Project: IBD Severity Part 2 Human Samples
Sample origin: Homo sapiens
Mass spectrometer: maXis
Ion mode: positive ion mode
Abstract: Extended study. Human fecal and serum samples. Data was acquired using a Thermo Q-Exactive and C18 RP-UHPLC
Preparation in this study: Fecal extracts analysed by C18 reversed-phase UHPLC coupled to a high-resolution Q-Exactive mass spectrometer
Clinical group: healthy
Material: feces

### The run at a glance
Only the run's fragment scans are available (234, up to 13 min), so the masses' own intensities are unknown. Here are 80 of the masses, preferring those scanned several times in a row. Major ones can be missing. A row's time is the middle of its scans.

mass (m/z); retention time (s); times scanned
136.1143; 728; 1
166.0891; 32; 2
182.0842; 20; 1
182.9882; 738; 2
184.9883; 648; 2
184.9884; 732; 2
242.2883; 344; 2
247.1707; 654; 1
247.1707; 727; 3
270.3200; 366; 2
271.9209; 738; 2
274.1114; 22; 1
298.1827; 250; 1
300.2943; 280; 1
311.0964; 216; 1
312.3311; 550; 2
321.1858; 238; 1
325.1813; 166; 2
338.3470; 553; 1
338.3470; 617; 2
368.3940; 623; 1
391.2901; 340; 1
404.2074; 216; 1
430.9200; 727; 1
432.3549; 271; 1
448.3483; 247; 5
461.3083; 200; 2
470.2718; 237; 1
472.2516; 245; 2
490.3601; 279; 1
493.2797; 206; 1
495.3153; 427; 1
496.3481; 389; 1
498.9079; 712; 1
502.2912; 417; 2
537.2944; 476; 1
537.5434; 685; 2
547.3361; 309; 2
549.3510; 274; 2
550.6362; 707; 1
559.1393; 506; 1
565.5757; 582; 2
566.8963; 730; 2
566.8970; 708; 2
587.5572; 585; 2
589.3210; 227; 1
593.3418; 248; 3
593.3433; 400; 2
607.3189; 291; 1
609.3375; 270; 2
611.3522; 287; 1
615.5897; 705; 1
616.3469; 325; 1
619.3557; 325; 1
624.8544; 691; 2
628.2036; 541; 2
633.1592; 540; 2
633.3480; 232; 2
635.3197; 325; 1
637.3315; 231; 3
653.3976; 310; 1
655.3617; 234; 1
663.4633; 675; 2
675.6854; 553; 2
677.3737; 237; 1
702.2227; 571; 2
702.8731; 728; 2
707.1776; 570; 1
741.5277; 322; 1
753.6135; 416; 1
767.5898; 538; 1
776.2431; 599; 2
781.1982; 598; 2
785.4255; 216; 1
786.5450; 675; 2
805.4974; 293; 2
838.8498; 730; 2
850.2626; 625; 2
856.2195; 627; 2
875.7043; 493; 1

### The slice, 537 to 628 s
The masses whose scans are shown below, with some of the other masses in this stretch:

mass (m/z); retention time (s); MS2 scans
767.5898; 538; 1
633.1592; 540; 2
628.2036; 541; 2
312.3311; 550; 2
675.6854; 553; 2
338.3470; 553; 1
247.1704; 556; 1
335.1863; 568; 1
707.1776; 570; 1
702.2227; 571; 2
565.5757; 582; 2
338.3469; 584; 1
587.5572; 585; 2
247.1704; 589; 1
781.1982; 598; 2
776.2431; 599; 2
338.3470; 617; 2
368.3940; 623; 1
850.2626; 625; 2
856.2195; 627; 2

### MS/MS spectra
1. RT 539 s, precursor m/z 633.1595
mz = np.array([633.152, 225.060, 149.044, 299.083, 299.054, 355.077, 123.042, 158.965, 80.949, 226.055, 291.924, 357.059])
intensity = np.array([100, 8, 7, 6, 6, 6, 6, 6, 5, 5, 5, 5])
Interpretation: Likely siloxane background ion. A better scan would help confirm this. (p = 0.92)

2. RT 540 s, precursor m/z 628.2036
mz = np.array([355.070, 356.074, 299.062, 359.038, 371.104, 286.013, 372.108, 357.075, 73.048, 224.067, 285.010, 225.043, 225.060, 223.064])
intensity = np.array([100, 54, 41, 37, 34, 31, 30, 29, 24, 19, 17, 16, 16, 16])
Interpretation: Likely siloxane background ion. A better scan would help confirm this. (p = 0.91)

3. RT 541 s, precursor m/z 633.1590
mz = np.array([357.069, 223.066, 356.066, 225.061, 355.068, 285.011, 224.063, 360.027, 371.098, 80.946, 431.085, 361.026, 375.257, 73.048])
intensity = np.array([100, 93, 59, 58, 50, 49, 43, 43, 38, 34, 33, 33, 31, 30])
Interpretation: Likely siloxane background ion. A better scan would help confirm this. (p = 0.93)

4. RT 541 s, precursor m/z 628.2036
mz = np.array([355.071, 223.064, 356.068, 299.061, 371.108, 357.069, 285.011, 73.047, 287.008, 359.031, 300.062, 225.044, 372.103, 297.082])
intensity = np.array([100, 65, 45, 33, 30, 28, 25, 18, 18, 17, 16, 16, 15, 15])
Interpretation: Likely siloxane background ion. (p = 0.95)

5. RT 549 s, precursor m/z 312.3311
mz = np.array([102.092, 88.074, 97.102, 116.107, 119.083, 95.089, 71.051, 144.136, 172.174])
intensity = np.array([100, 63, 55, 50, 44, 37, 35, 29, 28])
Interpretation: C20H42NO+; most likely C20H41NO as [M+H]+. No structure assigned. (p = 0.73).
Assigned peaks:
- m/z 88.074 C4H10NO+
- m/z 97.102 C7H13+
- m/z 102.092 C5H12NO+
- m/z 116.107 C6H14NO+
- m/z 144.136 C8H18NO+
Ranked candidates for C20H41NO [M+H]+:
- Icosanamide, CCCCCCCCCCCCCCCCCCCC(N)=O, p=0.29
- none of these, p=0.71

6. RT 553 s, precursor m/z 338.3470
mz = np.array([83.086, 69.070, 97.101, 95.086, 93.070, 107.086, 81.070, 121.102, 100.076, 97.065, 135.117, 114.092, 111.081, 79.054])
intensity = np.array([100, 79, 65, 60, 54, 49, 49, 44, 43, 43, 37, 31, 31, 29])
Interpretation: C22H44NO+; most likely C22H43NO as [M+H]+. No structure assigned. A better scan would help confirm this. (p = 0.85).
Assigned peaks:
- m/z 69.070 C5H9+
- m/z 79.054 C6H7+
- m/z 81.070 C6H9+
- m/z 83.086 C6H11+
- m/z 93.070 C7H9+
- m/z 95.086 C7H11+
- m/z 97.065 C6H9O+
- m/z 97.101 C7H13+
- m/z 100.076 C5H10NO+
- m/z 107.086 C8H11+
- m/z 111.081 C7H11O+
- m/z 114.092 C6H12NO+
- m/z 121.102 C9H13+
- m/z 135.117 C10H15+

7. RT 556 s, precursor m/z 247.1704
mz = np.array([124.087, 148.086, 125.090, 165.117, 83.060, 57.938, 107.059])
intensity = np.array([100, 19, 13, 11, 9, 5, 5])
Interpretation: Best ion formula, uncertain: C12H19N6+. (p = 0.74).
Assigned peaks:
- m/z 83.060 C4H7N2+
- m/z 107.059 C6H7N2+
- m/z 124.087 C6H10N3+
- m/z 148.086 C8H10N3+ loss of C4H9N3

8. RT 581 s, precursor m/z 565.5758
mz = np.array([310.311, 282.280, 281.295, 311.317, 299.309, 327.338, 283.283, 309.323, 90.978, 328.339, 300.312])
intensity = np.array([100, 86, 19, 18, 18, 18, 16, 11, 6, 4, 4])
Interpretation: Best ion formula, uncertain: C36H73N2O2+. A better scan would help confirm this. (p = 0.50).
Assigned peaks:
- m/z 281.295 C18H37N2+
- m/z 282.280 C18H36NO+
- m/z 309.323 C20H41N2+
- m/z 310.311 C20H40NO+
- m/z 327.338 C20H43N2O+
Ranked candidates for C36H72N2O2 [M+H]+:
- N-[2-(hexadecanoylamino)ethyl]octadecanamide, CCCCCCCCCCCCCCCCCC(=O)NCCNC(=O)CCCCCCCCCCCCCCC, p=0.32
- none of these, p=0.68

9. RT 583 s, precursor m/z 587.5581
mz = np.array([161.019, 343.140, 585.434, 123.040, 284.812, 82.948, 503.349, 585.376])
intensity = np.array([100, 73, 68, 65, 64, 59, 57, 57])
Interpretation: Composition C36H72N2NaO2+; not identified further. This ion alone may not settle the call.

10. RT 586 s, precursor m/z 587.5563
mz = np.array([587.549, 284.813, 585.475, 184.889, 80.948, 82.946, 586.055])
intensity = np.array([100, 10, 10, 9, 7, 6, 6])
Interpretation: Composition C36H72N2NaO2+; not identified further. This ion alone may not settle the call.

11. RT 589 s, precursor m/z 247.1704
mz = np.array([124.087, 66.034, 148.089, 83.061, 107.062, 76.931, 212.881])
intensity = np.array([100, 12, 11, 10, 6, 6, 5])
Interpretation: Best ion formula, uncertain: C12H19N6+. (p = 0.74).
Assigned peaks:
- m/z 66.034 C4H4N+
- m/z 83.061 C4H7N2+
- m/z 124.087 C6H10N3+

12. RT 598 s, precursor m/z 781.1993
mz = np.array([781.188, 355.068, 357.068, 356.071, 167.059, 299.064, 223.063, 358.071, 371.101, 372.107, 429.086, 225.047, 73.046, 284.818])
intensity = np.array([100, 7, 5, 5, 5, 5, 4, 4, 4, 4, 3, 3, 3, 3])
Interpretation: Likely siloxane background ion. A better scan would help confirm this. (p = 0.93)

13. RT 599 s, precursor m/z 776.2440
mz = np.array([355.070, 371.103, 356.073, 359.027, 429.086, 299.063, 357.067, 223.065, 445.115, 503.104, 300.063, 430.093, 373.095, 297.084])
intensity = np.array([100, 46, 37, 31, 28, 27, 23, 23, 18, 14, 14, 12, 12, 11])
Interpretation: Likely siloxane background ion. (p = 0.95)

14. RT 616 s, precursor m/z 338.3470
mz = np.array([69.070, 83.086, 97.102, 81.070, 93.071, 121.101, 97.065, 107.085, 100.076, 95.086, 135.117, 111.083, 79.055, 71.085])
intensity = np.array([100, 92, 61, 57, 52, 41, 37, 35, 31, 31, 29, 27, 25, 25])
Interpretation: Best ion formula, uncertain: C22H44NO+. A better scan would help confirm this. (p = 0.67).
Assigned peaks:
- m/z 69.070 C5H9+
- m/z 71.085 C5H11+
- m/z 79.055 C6H7+
- m/z 81.070 C6H9+
- m/z 83.086 C6H11+
- m/z 93.071 C7H9+
- m/z 95.086 C7H11+
- m/z 97.065 C6H9O+
- m/z 97.102 C7H13+
- m/z 100.076 C5H10NO+
- m/z 107.085 C8H11+
- m/z 121.101 C9H13+
- m/z 135.117 C10H15+

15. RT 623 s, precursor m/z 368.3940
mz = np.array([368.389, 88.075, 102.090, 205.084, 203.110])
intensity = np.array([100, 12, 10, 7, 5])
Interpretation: Best ion formula, uncertain: C24H50NO+. A better scan would help confirm this. (p = 0.65).
Assigned peaks:
- m/z 88.075 C4H10NO+
- m/z 102.090 C5H12NO+
- m/z 368.389 C24H50NO+ (precursor)

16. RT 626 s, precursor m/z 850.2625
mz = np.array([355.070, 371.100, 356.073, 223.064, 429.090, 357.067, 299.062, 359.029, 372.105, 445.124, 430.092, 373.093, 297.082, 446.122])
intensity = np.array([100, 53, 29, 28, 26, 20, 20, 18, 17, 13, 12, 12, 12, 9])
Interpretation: Likely siloxane background ion. (p = 0.95)

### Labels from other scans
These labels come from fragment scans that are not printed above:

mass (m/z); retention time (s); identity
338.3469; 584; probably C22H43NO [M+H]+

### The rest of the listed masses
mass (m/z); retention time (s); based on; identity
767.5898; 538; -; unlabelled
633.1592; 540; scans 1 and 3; probably a siloxane background ion
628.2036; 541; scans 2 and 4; probably a siloxane background ion
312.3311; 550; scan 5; probably C20H41NO [M+H]+
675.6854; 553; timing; probably [2M+H]+ of the molecule that gives 338.3470 (C22H43NO)
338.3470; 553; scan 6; probably C22H43NO [M+H]+
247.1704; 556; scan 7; tentatively C12H19N6+
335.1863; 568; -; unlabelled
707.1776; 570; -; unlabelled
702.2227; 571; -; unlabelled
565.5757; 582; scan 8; tentatively C36H73N2O2+
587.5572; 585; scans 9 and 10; probably C36H72N2NaO2+
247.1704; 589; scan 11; tentatively C12H19N6+
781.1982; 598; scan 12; probably a siloxane background ion
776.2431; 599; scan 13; probably a siloxane background ion
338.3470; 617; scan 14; tentatively C22H44NO+
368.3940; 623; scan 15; tentatively C24H50NO+
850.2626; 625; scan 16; probably a siloxane background ion
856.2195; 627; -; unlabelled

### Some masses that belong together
- At 553 s, 2 masses probably come from one molecule, C22H43NO: 338.3470 [M+H]+ and 675.6854 [2M+H]+.